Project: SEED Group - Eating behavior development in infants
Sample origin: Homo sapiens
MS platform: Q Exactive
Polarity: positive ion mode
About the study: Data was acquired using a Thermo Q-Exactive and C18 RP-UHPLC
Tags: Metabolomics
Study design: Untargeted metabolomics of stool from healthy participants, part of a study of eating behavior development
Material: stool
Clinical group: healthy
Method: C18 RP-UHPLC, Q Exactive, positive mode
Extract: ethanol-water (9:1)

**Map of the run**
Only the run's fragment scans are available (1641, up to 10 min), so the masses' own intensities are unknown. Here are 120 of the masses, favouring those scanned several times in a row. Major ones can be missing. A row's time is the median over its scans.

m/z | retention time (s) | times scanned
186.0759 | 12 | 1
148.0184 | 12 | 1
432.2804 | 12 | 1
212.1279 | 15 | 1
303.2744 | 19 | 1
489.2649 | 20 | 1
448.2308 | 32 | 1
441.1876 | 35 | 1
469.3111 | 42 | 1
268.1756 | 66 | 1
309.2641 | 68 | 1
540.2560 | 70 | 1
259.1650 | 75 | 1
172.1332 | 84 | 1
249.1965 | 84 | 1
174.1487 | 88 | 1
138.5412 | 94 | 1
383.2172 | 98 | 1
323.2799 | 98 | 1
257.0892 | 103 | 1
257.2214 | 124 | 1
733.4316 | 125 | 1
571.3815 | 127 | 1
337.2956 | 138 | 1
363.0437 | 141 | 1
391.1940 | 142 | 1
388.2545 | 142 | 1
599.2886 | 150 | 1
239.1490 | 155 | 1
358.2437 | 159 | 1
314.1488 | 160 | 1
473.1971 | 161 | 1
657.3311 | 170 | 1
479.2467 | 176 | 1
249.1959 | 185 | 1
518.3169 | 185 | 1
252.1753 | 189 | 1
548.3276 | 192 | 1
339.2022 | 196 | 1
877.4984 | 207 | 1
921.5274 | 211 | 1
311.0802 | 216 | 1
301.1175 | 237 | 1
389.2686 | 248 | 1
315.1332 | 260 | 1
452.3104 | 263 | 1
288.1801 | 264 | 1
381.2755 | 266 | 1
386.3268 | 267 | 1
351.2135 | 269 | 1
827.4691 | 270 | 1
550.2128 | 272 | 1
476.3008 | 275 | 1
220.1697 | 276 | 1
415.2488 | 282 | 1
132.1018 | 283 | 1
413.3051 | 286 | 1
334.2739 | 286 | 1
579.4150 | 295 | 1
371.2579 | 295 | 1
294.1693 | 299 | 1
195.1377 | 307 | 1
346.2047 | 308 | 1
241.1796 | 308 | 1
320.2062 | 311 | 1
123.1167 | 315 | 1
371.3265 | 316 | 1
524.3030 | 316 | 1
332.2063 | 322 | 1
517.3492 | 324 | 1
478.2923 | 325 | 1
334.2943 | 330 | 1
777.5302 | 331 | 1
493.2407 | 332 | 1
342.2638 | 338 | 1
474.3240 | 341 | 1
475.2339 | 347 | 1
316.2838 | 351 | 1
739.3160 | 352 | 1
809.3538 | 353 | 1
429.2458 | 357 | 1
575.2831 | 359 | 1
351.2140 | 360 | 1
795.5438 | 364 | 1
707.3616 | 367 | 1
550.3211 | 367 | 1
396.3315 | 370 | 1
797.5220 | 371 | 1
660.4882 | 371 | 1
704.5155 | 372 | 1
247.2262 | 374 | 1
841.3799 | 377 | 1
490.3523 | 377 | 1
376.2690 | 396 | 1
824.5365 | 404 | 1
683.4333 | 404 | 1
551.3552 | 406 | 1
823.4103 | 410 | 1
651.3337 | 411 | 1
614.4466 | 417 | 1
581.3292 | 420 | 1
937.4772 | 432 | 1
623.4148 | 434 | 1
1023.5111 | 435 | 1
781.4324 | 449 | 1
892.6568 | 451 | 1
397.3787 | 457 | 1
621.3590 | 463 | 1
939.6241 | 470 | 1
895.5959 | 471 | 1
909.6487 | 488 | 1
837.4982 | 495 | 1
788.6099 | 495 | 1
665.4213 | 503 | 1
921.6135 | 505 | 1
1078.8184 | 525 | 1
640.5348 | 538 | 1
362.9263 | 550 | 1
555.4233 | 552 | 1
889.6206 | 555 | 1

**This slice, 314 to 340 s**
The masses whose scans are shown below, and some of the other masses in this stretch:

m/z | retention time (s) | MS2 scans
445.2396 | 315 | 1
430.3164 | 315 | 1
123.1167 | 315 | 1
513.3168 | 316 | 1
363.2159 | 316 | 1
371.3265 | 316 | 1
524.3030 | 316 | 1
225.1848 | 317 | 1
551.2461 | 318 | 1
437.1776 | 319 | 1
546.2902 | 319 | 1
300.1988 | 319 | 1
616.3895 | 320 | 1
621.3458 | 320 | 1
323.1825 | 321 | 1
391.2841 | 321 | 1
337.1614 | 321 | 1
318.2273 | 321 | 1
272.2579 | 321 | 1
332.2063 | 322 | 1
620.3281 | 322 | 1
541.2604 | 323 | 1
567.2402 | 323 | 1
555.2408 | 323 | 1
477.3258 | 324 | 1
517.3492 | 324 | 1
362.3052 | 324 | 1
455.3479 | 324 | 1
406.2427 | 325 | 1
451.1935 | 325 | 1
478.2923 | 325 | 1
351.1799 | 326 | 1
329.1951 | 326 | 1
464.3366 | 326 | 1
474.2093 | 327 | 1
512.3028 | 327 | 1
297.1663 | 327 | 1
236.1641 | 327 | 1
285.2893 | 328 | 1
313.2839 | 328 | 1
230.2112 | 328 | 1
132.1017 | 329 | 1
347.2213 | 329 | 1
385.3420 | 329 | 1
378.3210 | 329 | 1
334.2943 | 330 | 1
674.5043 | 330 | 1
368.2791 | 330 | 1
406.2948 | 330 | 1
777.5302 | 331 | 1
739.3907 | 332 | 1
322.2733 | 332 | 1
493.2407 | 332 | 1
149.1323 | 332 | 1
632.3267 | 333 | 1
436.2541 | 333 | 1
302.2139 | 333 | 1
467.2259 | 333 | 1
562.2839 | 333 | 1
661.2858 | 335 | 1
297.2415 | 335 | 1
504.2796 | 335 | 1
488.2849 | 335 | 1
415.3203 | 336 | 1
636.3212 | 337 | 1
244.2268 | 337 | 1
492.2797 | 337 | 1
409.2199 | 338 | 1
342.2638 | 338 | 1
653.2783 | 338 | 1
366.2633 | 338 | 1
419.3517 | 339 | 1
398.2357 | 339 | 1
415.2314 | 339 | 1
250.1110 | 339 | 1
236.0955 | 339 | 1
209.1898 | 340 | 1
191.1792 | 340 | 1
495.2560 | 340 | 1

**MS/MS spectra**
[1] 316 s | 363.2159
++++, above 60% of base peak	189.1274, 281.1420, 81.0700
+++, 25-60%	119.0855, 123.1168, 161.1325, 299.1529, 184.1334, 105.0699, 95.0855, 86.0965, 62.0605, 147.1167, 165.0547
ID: By mass alone: 161.1325 C12H17+, 123.1168 C9H15+, 119.0855 C9H11+, 105.0699 C8H9+, 81.0700 C6H9+.

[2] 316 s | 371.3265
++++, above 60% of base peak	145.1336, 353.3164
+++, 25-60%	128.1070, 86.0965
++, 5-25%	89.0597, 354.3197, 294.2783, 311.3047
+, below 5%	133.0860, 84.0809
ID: The ion is C21H43N2O3+.

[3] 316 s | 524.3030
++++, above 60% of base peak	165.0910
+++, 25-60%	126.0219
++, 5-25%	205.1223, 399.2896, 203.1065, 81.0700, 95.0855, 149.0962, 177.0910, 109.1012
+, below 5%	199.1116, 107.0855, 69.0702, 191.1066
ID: The ion is C28H46NO6S+.

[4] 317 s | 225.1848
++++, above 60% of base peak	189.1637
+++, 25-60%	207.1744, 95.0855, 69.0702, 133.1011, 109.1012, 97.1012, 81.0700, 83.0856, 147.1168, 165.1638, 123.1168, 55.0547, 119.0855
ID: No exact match. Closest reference: 12-Hydroxy lauric acid, O=C(O)CCCCCCCCCCCO ([M+H-H2O]+ 199.1693), shifted by +26.0157 (+C2H2). That gives C14H25O2+. Reads as C2H2 more (two carbons and a double bond). The scaffold is a hypothesis.

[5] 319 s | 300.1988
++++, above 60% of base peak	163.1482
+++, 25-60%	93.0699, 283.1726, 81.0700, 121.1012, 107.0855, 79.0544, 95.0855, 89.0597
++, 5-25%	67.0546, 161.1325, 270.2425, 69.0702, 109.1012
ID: The ion is C16H30NO2S+.

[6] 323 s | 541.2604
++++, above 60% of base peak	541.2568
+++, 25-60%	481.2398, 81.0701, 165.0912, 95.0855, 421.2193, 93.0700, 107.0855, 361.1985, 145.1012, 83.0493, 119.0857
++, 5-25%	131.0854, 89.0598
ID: Tentative formulas, best first: C22H41N2O13+, score 0.41. Losses from the precursor: C2H4O2 to 481.2398, C6H12O6 to 361.1985. By mass alone: 145.1012 C11H13+, 107.0855 C8H11+, 95.0855 C7H11+, 93.0700 C7H9+, 81.0701 C6H9+.

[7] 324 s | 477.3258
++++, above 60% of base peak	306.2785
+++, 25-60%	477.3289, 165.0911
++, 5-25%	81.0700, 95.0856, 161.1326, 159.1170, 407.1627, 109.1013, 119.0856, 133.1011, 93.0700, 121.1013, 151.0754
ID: By mass alone: 161.1326 C12H17+, 159.1170 C12H15+, 109.1013 C8H13+, 95.0856 C7H11+, 81.0700 C6H9+.

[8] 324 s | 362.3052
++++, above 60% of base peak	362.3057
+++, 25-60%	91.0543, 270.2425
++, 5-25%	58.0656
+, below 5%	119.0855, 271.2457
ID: Peaks explained: 270.2425 C16H32NO2+, 119.0855 C9H11+, 91.0543 C7H7+, 58.0656 C3H8N+. The ion is C23H40NO2+. Class: Benzene and substituted derivatives.

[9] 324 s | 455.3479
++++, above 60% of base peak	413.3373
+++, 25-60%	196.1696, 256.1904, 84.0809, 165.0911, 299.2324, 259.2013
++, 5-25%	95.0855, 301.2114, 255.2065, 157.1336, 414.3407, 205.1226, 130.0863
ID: Fragment formulas: 413.3373 C23H45N2O4+, 256.1904 C14H26NO3+, 196.1696 C12H22NO+, 84.0809 C5H10N+. C25H47N2O5+; most likely C25H46N2O5 as [M+H]+. No structure assigned.

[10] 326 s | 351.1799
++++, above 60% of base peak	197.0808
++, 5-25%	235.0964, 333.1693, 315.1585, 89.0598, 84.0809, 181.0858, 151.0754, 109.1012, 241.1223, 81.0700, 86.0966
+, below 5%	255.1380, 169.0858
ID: The ion is C19H27O6+.

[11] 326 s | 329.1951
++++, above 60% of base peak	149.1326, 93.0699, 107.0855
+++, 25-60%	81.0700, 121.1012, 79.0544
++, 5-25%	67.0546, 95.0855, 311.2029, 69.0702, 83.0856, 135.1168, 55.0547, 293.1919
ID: C17H29O6+; most likely C17H28O6 as [M+H]+. No structure assigned.

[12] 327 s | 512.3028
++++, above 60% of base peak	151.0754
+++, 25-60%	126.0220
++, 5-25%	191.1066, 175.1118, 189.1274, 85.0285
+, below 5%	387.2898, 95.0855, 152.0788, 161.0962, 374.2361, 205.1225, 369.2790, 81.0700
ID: Peaks explained: 191.1066 C12H15O2+, 175.1118 C12H15O+, 151.0754 C9H11O2+, 126.0220 C2H8NO3S+. C27H46NO6S+; most likely C27H45NO6S as [M+H]+. No structure assigned.
Possible structures for C27H45NO6S [M+H]+ (probability):
  Cc1c(O)cc2c(c1C)OC(C)(CCCC(C)CCCC(C)CCC(=O)NCCS(=O)(=O)O)CC2 (in silico) (17%)
  something else (83%)

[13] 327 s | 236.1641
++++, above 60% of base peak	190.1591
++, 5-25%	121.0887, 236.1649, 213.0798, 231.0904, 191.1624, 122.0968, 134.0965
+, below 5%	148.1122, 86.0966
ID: Fragments: 190.1591 C13H20N+, 134.0965 C9H12N+, 122.0968 C8H12N+. C14H22NO2+; most likely C14H21NO2 as [M+H]+. No structure assigned. Class: Carboxylic acids and derivatives.
Possible structures for C14H21NO2 [M+H]+ (probability):
  2-(2,6-dimethylanilino)-4-methylpentanoic acid, Cc1cccc(C)c1NC(CC(C)C)C(=O)O (11%)
  2-(3,5-dimethylanilino)-4-methylpentanoic acid, Cc1cc(C)cc(NC(CC(C)C)C(=O)O)c1 (6%)
  something else (83%)

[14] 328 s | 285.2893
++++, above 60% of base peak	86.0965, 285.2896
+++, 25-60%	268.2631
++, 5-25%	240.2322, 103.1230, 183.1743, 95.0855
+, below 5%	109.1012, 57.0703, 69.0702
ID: C17H37N2O+; most likely C17H36N2O as [M+H]+. No structure assigned.

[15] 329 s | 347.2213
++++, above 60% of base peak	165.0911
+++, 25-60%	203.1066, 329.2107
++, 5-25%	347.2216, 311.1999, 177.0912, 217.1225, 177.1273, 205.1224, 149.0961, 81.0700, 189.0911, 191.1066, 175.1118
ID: Fragment formulas: 329.2107 C21H29O3+, 203.1066 C13H15O2+, 165.0911 C10H13O2+. C21H31O4+; most likely C21H30O4 as [M+H]+. No structure assigned.
Possible structures for C21H30O4 [M+H]+ (probability):
  Cc1c(C)c2c(c(C)c1O)C=CC(C)(CCCC(C)CCC(=O)O)O2 (in silico) (13%)
  something else (87%)

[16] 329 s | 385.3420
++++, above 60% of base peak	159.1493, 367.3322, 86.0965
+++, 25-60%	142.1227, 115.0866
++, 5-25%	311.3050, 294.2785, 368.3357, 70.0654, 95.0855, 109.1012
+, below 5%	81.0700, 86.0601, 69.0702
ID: C22H45N2O3+; most likely C22H44N2O3 as [M+H]+. No structure assigned. Class: Fatty Acyls.

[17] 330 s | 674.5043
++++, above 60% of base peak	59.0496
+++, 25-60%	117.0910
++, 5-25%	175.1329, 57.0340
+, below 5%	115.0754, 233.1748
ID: PPG (11), CC(O)COC(C)COC(C)COC(C)COC(C)COC(C)COC(C)COC(C)COC(C)COC(C)COC(C)CO; C33H68O12, [M+NH4]+. No standard was run. Class: Organooxygen compounds.
Possible structures for C33H68O12 [M+NH4]+ (probability):
  PPG (11), CC(O)COC(C)COC(C)COC(C)COC(C)COC(C)COC(C)COC(C)COC(C)COC(C)COC(C)CO (94%)
  something else (6%)

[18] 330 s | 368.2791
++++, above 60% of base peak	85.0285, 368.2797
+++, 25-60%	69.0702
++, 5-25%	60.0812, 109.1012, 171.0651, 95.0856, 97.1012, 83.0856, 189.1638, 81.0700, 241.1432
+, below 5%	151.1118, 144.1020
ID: Fragments: 85.0285 C4H5O2+, 69.0702 C5H9+, 60.0812 C3H10N+. Level 3: CAR 14:2 | C21H37NO4 | [M+H]+.

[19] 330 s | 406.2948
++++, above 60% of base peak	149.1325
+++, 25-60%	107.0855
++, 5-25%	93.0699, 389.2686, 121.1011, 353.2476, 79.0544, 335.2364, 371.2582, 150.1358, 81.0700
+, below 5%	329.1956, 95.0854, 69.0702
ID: Assigned ions: 389.2686 C24H37O4+, 353.2476 C24H33O2+, 149.1325 C11H17+, 107.0855 C8H11+, 93.0699 C7H9+, 79.0544 C6H7+. The ion is C24H40NO4+.

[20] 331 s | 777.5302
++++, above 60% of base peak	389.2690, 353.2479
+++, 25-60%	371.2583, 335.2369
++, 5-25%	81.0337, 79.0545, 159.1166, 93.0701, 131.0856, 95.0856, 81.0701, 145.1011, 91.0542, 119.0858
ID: The ion is C48H73O8+. Class: Steroids and steroid derivatives.

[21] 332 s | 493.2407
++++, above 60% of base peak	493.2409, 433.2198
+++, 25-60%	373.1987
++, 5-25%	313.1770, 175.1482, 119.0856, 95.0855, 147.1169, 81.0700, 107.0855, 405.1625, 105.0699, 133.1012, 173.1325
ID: Peaks explained: 433.2198 C22H34NaO7+, 373.1987 C20H30NaO5+. C24H38NaO9+; most likely C24H38O9 as [M+Na]+. No structure assigned.

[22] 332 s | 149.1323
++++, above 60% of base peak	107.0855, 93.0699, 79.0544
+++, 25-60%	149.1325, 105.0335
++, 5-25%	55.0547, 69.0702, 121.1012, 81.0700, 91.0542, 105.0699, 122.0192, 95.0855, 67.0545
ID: The ion is C11H17+.

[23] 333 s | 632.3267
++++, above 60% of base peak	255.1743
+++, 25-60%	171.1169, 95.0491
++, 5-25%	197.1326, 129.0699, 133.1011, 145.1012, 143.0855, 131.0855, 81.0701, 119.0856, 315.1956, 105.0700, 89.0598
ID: Assigned ions: 255.1743 C18H23O+, 171.1169 C13H15+, 95.0491 C6H7O+. C30H50NO13+; most likely C30H46O13 as [M+NH4]+. No structure assigned.

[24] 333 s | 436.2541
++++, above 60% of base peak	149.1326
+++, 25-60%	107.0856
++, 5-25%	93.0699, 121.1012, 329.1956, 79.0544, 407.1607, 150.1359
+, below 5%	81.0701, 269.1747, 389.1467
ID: C20H38NO9+; most likely C20H34O9 as [M+NH4]+. No structure assigned.

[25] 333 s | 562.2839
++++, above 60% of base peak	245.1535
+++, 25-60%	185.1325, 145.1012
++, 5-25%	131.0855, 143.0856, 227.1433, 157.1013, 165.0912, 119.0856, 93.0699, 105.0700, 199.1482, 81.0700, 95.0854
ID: C26H44NO12+; most likely C26H40O12 as [M+NH4]+. No structure assigned.

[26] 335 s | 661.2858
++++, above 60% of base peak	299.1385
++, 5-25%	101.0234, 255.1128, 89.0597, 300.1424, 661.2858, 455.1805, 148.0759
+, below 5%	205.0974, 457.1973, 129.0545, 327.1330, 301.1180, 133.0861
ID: By mass alone: 101.0234 C4H5O3+, 89.0597 C4H9O2+.

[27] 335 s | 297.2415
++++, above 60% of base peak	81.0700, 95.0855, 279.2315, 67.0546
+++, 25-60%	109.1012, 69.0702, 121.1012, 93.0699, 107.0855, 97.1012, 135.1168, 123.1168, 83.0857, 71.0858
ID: [M+H]+ of FA 18:2;O, C18H32O3; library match, given at the level the spectrum supports. Class: fatty acid.

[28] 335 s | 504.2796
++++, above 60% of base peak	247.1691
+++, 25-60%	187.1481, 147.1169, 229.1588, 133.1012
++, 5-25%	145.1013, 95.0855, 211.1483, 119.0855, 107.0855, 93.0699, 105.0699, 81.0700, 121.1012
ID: Fragment formulas: 247.1691 C16H23O2+, 229.1588 C16H21O+, 187.1481 C14H19+, 147.1169 C11H15+. C24H42NO10+; most likely C24H38O10 as [M+NH4]+. No structure assigned.

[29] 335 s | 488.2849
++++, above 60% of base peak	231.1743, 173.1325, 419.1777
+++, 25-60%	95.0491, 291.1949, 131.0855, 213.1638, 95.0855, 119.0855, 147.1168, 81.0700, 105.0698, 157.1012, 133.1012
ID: Elutes with scan 21, and together they fit one molecule, C24H38O9, as [M+Na]+ there and [M+NH4]+ here. So this ion is probably C24H42NO9+.

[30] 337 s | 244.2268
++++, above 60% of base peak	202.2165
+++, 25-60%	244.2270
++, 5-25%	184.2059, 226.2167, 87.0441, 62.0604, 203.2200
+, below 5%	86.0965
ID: Assigned product ions: 226.2167 C14H28NO+, 202.2165 C12H28NO+, 184.2059 C12H26N+, 87.0441 C4H7O2+, 62.0604 C2H8NO+. C14H30NO2+; most likely C14H29NO2 as [M+H]+. No structure assigned. Class: Carboxylic acids and derivatives.
Possible structures for C14H29NO2 [M+H]+ (probability):
  CCCCCCCCCCN(CCO)C(C)=O (in silico) (21%)
  something else (79%)

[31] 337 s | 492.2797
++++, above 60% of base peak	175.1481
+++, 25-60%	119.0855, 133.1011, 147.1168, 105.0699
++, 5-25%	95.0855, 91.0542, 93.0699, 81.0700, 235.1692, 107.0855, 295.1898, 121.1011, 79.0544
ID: Assigned ions: 175.1481 C13H19+, 147.1168 C11H15+, 119.0855 C9H11+, 105.0699 C8H9+. C23H42NO10+; most likely C23H38O10 as [M+NH4]+. No structure assigned. Class: Carboxylic acids and derivatives.

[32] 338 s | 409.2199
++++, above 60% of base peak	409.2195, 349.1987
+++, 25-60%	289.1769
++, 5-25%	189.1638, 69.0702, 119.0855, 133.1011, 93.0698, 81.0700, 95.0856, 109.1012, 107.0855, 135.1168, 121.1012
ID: Fragments: 349.1987 C18H30NaO5+, 289.1769 C16H26NaO3+. C20H34NaO7+; most likely C20H34O7 as [M+Na]+. No structure assigned.

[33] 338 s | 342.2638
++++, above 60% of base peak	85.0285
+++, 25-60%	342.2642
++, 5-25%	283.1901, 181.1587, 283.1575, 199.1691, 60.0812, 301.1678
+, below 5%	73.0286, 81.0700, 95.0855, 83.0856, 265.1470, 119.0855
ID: Assigned ions: 283.1901 C16H27O4+, 199.1691 C12H23O2+, 181.1587 C12H21O+, 85.0285 C4H5O2+, 73.0286 C3H5O2+, 60.0812 C3H10N+. CAR 12:1, C19H35NO4, [M+H]+; acylcarnitine by its class-specific fragments.

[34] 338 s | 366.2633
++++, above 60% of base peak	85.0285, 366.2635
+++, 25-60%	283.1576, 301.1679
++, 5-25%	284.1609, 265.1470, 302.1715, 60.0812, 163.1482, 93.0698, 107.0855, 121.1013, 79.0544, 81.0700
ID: [M+H]+ of CAR 14:3, C21H35NO4 (rule-based lipid annotation).

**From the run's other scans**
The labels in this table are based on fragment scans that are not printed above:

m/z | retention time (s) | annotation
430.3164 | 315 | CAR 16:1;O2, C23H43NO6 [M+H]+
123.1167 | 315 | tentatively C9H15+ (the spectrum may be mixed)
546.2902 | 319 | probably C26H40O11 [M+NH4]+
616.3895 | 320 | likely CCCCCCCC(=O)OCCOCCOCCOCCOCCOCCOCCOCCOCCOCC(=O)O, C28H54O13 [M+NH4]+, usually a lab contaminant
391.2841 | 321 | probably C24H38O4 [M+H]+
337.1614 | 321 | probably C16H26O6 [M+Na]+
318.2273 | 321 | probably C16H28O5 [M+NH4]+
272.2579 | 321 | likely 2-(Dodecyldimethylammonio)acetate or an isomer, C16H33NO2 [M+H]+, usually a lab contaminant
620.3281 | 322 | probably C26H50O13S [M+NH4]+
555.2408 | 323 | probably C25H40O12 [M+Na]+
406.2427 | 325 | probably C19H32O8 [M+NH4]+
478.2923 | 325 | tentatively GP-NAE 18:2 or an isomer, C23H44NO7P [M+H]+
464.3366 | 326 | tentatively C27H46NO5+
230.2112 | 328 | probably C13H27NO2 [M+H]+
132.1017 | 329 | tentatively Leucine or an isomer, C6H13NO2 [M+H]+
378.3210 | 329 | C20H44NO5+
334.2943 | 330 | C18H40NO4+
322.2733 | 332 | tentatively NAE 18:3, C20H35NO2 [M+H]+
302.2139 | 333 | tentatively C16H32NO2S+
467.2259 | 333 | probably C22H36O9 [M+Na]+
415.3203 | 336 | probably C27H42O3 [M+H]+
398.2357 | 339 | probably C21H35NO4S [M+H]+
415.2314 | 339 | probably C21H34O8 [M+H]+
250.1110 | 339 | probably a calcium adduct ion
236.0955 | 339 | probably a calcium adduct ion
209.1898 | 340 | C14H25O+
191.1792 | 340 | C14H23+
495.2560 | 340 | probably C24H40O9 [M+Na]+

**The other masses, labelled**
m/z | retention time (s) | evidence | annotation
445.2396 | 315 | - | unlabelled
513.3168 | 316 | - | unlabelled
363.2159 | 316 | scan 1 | unlabelled
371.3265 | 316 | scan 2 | C21H43N2O3+
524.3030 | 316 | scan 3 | C28H46NO6S+
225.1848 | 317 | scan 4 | C14H25O2+
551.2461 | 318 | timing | probably [M+Na]+ of the molecule that gives 546.2902 (C26H40O11)
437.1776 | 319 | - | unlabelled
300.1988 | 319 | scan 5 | C16H30NO2S+
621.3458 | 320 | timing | probably [M+Na]+ of the molecule that gives 616.3895 (C28H54O13), usually a lab contaminant
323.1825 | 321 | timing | probably [M+Na]+ of the molecule that gives 318.2273 (C16H28O5)
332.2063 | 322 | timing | probably [M+NH4]+ of the molecule that gives 337.1614 (C16H26O6)
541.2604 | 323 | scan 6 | unlabelled
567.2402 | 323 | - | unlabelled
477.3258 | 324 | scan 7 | unlabelled
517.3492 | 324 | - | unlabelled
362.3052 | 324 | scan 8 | C23H40NO2+
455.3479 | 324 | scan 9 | probably C25H46N2O5 [M+H]+
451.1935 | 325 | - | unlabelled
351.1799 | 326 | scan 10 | C19H27O6+
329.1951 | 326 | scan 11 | probably C17H28O6 [M+H]+
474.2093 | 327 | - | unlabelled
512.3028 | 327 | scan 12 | probably C27H45NO6S [M+H]+
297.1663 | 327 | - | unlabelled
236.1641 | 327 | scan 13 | probably C14H21NO2 [M+H]+
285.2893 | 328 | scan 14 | probably C17H36N2O [M+H]+
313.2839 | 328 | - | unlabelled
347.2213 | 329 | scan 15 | probably C21H30O4 [M+H]+
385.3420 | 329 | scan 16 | probably C22H44N2O3 [M+H]+
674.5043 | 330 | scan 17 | PPG (11), C33H68O12 [M+NH4]+, usually a lab contaminant
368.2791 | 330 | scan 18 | CAR 14:2, C21H37NO4 [M+H]+
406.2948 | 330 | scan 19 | C24H40NO4+
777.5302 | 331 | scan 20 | C48H73O8+
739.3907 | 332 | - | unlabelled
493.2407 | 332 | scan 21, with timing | probably [M+Na]+ of the molecule that gives 488.2849 (C24H38O9)
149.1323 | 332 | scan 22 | C11H17+
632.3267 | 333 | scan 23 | probably C30H46O13 [M+NH4]+
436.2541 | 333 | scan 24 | probably C20H34O9 [M+NH4]+
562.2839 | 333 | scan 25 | probably C26H40O12 [M+NH4]+
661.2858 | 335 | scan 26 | unlabelled
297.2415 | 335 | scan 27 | putatively FA 18:2;O, C18H32O3 [M+H]+
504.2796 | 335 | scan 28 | probably C24H38O10 [M+NH4]+
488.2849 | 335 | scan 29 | probably C24H38O9 [M+NH4]+
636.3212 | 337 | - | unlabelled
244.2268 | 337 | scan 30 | probably C14H29NO2 [M+H]+
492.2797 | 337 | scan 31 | probably C23H38O10 [M+NH4]+
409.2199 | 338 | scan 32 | probably C20H34O7 [M+Na]+
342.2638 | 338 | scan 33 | CAR 12:1, C19H35NO4 [M+H]+
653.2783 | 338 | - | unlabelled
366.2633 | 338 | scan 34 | CAR 14:3, C21H35NO4 [M+H]+
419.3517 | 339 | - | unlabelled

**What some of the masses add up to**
- At 319 s, 2 masses probably come from one molecule, C26H40O11: 546.2902 [M+NH4]+ and 551.2461 [M+Na]+.
- At 320 s, 2 masses probably come from one molecule, likely CCCCCCCC(=O)OCCOCCOCCOCCOCCOCCOCCOCCOCCOCC(=O)O (C28H54O13), usually a lab contaminant: 616.3895 [M+NH4]+ and 621.3458 [M+Na]+.
- At 321 s, 2 masses probably come from one molecule, C16H26O6: 337.1614 [M+Na]+ and 332.2063 [M+NH4]+.
- At 321 s, 2 masses probably come from one molecule, C16H28O5: 318.2273 [M+NH4]+ and 323.1825 [M+Na]+.
- At 335 s, 2 masses probably come from one molecule, C24H38O9: 488.2849 [M+NH4]+ and 493.2407 [M+Na]+.